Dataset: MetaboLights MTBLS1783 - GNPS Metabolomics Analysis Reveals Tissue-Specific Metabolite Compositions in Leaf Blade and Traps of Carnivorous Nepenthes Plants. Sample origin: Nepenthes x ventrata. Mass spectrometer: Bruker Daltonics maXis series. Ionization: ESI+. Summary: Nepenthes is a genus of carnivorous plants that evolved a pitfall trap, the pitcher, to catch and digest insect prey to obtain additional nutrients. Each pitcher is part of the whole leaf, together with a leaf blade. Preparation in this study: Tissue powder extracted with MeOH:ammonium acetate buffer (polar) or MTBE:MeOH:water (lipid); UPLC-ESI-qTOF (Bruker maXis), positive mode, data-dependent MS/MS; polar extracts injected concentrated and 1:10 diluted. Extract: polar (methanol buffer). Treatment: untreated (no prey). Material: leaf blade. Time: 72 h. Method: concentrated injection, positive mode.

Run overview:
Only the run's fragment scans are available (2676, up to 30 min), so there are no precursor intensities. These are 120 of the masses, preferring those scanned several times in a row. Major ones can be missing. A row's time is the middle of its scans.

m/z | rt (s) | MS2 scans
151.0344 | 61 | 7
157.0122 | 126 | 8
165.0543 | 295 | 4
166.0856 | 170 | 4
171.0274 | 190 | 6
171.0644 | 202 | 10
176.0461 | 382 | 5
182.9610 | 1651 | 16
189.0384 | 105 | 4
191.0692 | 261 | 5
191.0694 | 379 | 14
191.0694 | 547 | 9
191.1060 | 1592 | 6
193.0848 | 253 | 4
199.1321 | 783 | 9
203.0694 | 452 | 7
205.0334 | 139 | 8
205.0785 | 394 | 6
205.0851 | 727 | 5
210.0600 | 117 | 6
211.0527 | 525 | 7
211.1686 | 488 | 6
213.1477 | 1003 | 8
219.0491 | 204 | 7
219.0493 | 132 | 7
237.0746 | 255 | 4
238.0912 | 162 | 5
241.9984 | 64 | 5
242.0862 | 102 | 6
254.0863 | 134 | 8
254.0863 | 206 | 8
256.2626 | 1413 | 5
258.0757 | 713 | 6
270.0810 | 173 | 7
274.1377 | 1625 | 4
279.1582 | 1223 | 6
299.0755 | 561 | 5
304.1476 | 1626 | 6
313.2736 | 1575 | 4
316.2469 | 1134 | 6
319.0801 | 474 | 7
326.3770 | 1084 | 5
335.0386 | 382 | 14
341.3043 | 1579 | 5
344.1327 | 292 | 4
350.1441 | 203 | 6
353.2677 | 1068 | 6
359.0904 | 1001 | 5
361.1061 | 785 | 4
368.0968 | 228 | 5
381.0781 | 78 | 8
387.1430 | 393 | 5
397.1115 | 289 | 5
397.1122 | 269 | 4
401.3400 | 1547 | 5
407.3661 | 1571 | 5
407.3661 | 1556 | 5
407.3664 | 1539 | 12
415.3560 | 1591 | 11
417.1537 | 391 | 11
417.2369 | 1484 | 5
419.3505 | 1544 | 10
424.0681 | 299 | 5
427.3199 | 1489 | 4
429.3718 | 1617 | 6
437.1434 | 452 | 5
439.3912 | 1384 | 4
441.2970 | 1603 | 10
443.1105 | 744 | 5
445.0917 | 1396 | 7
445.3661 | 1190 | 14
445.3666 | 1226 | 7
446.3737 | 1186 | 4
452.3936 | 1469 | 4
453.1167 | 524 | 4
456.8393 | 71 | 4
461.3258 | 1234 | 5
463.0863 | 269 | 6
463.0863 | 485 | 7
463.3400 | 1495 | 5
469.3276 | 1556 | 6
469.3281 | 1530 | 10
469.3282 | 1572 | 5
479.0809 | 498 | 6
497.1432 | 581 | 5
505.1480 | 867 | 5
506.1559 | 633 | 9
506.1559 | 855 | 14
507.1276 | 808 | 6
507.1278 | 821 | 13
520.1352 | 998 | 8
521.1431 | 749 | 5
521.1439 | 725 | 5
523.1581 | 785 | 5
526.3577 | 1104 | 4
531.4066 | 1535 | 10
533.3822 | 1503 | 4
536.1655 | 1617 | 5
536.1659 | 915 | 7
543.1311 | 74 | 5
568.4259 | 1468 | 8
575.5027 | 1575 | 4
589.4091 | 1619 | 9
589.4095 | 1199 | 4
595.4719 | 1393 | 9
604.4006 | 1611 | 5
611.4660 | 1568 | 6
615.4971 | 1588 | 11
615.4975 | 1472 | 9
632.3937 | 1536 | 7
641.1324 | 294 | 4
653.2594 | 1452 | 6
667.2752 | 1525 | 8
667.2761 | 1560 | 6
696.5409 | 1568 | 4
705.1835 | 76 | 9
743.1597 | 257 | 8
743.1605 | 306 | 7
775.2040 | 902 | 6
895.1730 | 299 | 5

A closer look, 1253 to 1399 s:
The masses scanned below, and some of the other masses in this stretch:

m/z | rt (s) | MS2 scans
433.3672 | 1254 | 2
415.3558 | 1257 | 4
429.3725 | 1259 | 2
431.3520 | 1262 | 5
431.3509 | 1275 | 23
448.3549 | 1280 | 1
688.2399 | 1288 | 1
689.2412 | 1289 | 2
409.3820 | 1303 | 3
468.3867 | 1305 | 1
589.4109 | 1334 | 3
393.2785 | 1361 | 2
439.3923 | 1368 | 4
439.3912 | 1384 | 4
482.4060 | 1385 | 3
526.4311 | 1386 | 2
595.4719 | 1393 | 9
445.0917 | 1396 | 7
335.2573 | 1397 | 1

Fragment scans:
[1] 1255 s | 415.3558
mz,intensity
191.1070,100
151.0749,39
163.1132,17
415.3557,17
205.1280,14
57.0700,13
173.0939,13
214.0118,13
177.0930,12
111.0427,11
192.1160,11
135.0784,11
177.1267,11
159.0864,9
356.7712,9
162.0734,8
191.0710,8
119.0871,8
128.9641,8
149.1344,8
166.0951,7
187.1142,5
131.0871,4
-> Ion formula probably C28H47O2+.
Peak assignments:
- 57.0700 C4H9+
- 151.0749 C9H11O2+
- 177.1267 C12H17O+
- 191.1070 C12H15O2+
- 415.3557 C28H47O2+ precursor
Ranked candidates for C28H46O2 [M+H]+:
- CC(C)=CCCC(C)CCCC(C)CCCC1(C)CCc2cc(O)c(C)c(C)c2O1, p=17%
- CC(=CCC1=CC(=O)C(C)=C(C)C1=O)CCCC(C)CCCC(C)CCCC(C)C, p=9%
- CC(C)=CCCC(C)CCCC(C)CCCC1(C)CCc2c(C)c(O)cc(C)c2O1, p=7%
- CC(=CCCC1(C)CCc2cc(O)c(C)c(C)c2O1)CCCC(C)CCCC(C)C, p=7%
- CC(=CCCC(C)CCCC1(C)CCc2cc(O)c(C)c(C)c2O1)CCCC(C)C, p=7%
- not listed, p=53%

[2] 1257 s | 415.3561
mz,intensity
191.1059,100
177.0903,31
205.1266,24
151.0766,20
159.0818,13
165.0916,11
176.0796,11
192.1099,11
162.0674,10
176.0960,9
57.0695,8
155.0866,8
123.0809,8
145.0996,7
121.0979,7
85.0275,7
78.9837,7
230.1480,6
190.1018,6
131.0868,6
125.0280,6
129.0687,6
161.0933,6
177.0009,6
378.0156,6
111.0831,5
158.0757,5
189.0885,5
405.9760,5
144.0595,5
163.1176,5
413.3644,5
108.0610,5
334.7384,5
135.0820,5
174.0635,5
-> Ion formula probably C28H47O2+. This scan alone may not settle the call.
Peak assignments:
- 57.0695 C4H9+
- 85.0275 C4H5O2+
- 123.0809 C8H11O+
- 165.0916 C10H13O2+
- 177.0903 C11H13O2+
- 191.1059 C12H15O2+
Ranked candidates for C28H46O2 [M+H]+:
- CC(C)=CCCC(C)CCCC(C)CCCC1(C)CCc2cc(O)c(C)c(C)c2O1, p=11%
- CC(=CCC1=CC(=O)C(C)=C(C)C1=O)CCCC(C)CCCC(C)CCCC(C)C, p=6%
- CC(C)=CCCC(C)CCCC(C)CCCC1(C)CCc2c(C)c(O)cc(C)c2O1, p=4%
- CC(=CCCC1(C)CCc2cc(O)c(C)c(C)c2O1)CCCC(C)CCCC(C)C, p=4%
- CC(=CCCC(C)CCCC1(C)CCc2cc(O)c(C)c(C)c2O1)CCCC(C)C, p=4%
- not listed, p=71%

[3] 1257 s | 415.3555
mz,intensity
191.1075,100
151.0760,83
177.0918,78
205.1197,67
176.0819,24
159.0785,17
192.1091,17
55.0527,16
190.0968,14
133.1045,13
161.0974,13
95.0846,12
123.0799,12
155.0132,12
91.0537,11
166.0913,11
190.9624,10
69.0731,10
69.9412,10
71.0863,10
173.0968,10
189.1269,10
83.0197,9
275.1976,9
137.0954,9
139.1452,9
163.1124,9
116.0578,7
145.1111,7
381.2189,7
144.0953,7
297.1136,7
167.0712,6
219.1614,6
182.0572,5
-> Ion formula probably C28H47O2+. This scan alone may not settle the call.

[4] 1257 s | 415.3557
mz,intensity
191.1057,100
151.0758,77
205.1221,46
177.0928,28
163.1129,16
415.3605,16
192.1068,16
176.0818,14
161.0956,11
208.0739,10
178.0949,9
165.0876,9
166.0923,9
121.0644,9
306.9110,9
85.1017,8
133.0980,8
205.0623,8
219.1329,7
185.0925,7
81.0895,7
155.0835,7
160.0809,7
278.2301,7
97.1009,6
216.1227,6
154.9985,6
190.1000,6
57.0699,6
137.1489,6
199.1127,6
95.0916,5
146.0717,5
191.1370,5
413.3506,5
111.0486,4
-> Ion formula probably C28H47O2+. This scan alone may not settle the call.
Peak assignments:
- 57.0699 C4H9+
- 85.1017 C6H13+
- 97.1009 C7H13+
- 121.0644 C8H9O+
- 151.0758 C9H11O2+
- 161.0956 C11H13O+
- 191.1057 C12H15O2+
- 205.1221 C13H17O2+
- 415.3605 C28H47O2+ precursor
Ranked candidates for C28H46O2 [M+H]+:
- dehydro-gamma-tocopherol, Cc1c(O)cc2c(c1C)OC(C)(CCCC(C)CCCC(C)CCCC(C)C)C=C2, p=15%
- CC(=CCC1=CC(=O)C(C)=C(C)C1=O)CCCC(C)CCCC(C)CCCC(C)C, p=4%
- CC(C)=CCCC(C)CCCC(C)CCCC1(C)CCc2cc(O)c(C)c(C)c2O1, p=4%
- not listed, p=77%

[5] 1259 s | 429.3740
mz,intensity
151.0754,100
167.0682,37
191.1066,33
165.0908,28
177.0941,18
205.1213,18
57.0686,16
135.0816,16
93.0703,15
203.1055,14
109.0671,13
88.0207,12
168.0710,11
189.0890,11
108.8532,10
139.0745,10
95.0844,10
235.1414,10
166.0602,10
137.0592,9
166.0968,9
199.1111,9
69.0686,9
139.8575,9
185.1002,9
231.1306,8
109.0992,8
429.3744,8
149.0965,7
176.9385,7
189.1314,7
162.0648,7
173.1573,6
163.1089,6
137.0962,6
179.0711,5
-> By mass alone: 149.0965 C10H13O+, 137.0962 C9H13O+, 93.0703 C7H9+. No confident formula. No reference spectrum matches.

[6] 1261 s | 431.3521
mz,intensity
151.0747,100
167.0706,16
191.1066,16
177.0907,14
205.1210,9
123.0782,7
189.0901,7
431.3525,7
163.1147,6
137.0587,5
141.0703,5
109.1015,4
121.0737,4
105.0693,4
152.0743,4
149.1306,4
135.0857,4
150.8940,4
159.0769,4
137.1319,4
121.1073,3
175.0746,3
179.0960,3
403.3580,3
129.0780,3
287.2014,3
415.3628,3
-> Ion formula C28H47O3+; adduct and structure open. This scan alone may not settle the call.
Peak assignments:
- 105.0693 C8H9+
- 109.1015 C8H13+
- 137.0587 C8H9O2+
- 141.0703 C11H9+
- 151.0747 C9H11O2+
- 167.0706 C9H11O3+
- 177.0907 C11H13O2+
- 189.0901 C12H13O2+
- 191.1066 C12H15O2+
- 205.1210 C13H17O2+
- 431.3525 C28H47O3+ precursor

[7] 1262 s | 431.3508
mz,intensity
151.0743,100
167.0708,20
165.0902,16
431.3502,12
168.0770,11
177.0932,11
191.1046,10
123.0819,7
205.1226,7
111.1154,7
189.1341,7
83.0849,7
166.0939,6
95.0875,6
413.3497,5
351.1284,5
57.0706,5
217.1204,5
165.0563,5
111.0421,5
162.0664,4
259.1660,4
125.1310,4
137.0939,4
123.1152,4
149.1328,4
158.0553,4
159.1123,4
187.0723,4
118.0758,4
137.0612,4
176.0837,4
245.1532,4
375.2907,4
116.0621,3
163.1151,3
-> Ion formula probably C28H47O3+. This scan alone may not settle the call.
Peak assignments:
- 57.0706 C4H9+
- 83.0849 C6H11+
- 151.0743 C9H11O2+
- 165.0902 C10H13O2+
- 167.0708 C9H11O3+
- 168.0770 C9H12O3+•
- 205.1226 C13H17O2+
- 431.3502 C28H47O3+ precursor

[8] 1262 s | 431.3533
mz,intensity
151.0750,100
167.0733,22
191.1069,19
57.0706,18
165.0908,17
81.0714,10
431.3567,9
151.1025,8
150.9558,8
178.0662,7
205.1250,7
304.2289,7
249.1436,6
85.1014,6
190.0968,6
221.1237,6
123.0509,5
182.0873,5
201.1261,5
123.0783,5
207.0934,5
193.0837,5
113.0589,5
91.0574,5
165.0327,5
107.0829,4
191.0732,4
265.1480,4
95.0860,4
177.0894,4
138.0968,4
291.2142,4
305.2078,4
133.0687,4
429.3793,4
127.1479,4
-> By mass alone: 85.1014 C6H13+, 57.0706 C4H9+. Tentative formulas, best first: C25H51O3S+ 0.30. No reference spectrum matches.

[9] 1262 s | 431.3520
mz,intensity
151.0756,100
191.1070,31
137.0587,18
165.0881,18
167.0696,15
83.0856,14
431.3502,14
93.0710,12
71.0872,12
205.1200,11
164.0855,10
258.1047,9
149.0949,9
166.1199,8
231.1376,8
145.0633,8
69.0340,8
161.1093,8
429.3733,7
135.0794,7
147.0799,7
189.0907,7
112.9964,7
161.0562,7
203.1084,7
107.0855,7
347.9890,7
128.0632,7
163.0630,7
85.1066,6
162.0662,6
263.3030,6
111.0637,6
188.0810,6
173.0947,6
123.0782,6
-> Ion formula probably C28H47O3+. This scan alone may not settle the call.
Peak assignments:
- 69.0340 C4H5O+
- 83.0856 C6H11+
- 107.0855 C8H11+
- 135.0794 C9H11O+
- 137.0587 C8H9O2+
- 147.0799 C10H11O+
- 149.0949 C10H13O+
- 151.0756 C9H11O2+
- 167.0696 C9H11O3+
- 189.0907 C12H13O2+
- 191.1070 C12H15O2+
- 231.1376 C15H19O2+
- 431.3502 C28H47O3+ precursor

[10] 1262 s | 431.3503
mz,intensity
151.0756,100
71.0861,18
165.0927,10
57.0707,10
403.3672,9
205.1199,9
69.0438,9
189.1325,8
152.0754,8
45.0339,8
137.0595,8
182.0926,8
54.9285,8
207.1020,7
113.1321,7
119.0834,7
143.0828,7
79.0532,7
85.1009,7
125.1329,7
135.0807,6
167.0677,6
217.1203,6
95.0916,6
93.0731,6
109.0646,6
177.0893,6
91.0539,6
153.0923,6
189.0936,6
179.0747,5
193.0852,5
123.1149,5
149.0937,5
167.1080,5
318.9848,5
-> Ion formula probably C28H47O3+.
Peak assignments:
- 45.0339 C2H5O+
- 57.0707 C4H9+
- 71.0861 C5H11+
- 79.0532 C6H7+
- 85.1009 C6H13+
- 91.0539 C7H7+
- 109.0646 C7H9O+
- 113.1321 C8H17+
- 125.1329 C9H17+
- 135.0807 C9H11O+
- 137.0595 C8H9O2+
- 151.0756 C9H11O2+
- 193.0852 C11H13O3+
- 207.1020 C12H15O3+

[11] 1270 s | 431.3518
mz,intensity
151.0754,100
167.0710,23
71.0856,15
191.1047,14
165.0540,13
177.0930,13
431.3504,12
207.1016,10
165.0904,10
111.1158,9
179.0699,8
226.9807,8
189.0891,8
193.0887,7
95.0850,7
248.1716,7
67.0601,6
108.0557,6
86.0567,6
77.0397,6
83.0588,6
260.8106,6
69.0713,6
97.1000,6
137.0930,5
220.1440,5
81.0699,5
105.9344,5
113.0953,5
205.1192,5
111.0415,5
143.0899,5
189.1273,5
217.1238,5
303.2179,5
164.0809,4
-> Ion formula C28H47O3+; adduct and structure open. This scan alone may not settle the call.
Peak assignments:
- 71.0856 C5H11+
- 81.0699 C6H9+
- 95.0850 C7H11+
- 111.1158 C8H15+
- 113.0953 C7H13O+
- 151.0754 C9H11O2+
- 165.0540 C9H9O3+
- 165.0904 C10H13O2+
- 167.0710 C9H11O3+
- 179.0699 C10H11O3+
- 189.1273 C13H17O+
- 207.1016 C12H15O3+
- 431.3504 C28H47O3+ precursor

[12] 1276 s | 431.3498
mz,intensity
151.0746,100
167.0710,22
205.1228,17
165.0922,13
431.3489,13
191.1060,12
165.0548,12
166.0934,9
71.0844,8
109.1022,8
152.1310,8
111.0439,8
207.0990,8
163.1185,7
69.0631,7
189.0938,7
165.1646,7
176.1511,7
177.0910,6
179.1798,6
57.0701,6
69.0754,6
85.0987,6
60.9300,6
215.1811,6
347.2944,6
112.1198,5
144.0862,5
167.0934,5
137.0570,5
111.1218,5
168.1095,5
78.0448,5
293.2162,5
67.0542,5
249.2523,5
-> Ion formula probably C28H47O3+.
Peak assignments:
- 57.0701 C4H9+
- 67.0542 C5H7+
- 111.0439 C6H7O2+
- 151.0746 C9H11O2+
- 165.0548 C9H9O3+
- 167.0710 C9H11O3+
- 177.0910 C11H13O2+
- 179.1798 C13H23+
- 191.1060 C12H15O2+
- 205.1228 C13H17O2+
- 347.2944 C23H39O2+
- 431.3489 C28H47O3+ precursor

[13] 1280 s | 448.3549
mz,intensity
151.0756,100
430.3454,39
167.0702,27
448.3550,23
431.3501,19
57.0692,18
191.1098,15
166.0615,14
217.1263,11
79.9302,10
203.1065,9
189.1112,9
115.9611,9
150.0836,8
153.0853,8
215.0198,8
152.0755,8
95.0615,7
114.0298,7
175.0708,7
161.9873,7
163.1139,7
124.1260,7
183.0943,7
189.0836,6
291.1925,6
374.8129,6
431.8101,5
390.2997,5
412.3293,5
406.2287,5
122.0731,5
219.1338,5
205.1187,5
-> Losses from the precursor: H2O to 430.3454. By mass alone: 151.0756 C9H11O2+, 57.0692 C4H9+. Tentative formulas, best first: C24H51NO4P+ 0.10. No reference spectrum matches.

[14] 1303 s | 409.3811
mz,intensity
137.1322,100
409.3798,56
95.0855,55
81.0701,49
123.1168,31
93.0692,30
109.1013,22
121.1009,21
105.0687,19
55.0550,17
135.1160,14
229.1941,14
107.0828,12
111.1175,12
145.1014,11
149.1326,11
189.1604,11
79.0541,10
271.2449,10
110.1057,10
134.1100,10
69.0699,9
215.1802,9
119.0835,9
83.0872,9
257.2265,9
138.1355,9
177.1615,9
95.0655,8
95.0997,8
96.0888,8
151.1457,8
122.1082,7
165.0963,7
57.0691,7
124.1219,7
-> Tentative formulas, best first: C30H49+ 0.82. If C30H49+: peaks explained: 257.2265 C19H29+, 229.1941 C17H25+, 215.1802 C16H23+, 149.1326 C11H17+, 145.1014 C11H13+, 137.1322 C10H17+, 135.1160 C10H15+, 123.1168 C9H15+, 121.1009 C9H13+, 111.1175 C8H15+, 109.1013 C8H13+, 95.0855 C7H11+, 93.0692 C7H9+, 81.0701 C6H9+, 79.0541 C6H7+, 69.0699 C5H9+, 57.0691 C4H9+, 55.0550 C4H7+. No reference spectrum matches.

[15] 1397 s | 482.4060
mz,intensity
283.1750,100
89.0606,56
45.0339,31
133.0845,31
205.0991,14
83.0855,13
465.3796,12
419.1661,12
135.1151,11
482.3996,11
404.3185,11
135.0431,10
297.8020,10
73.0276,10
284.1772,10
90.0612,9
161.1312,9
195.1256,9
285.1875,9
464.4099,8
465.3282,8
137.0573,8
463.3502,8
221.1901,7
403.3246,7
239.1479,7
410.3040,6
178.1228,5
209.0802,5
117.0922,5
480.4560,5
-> Ion formula probably C25H56NO7+. This scan alone may not settle the call.
Peak assignments:
- 45.0339 C2H5O+
- 73.0276 C3H5O2+
- 83.0855 C6H11+
- 135.0431 C8H7O2+
- 178.1228 C11H16NO+
- 221.1901 C15H25O+
- 239.1479 C10H23O6+
- 283.1750 C12H27O7+
- 465.3796 C25H53O7+
- 482.3996 C25H56NO7+ precursor
Ranked candidates for C25H52O7 [M+NH4]+:
- CCCCCCCCCCCCCOCCOCCOCCOCCOCCOCCO, p=7%
- CCCCCCCCCCCC(C)OCCOCCOCCOCCOCCOCCO (in silico), p=5%
- not listed, p=88%

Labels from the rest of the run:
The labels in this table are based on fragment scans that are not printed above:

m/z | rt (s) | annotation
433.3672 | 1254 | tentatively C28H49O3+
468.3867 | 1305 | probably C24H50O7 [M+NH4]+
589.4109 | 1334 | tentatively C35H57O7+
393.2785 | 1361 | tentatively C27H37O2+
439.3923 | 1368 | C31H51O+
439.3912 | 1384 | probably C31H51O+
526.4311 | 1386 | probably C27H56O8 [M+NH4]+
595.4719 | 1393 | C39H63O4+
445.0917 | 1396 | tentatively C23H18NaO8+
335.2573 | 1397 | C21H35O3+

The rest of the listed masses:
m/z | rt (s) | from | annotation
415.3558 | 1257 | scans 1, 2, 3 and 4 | tentatively C28H47O2+
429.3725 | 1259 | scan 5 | unknown
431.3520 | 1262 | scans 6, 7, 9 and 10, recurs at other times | probably C28H47O3+ (perhaps background, or a peak's tail)
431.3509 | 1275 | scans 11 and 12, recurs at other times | probably C28H47O3+ (perhaps background, or a peak's tail)
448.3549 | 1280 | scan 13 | unknown
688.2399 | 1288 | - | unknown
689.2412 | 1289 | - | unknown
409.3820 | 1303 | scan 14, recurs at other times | unknown (perhaps background, or a peak's tail)
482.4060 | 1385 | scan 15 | tentatively C25H56NO7+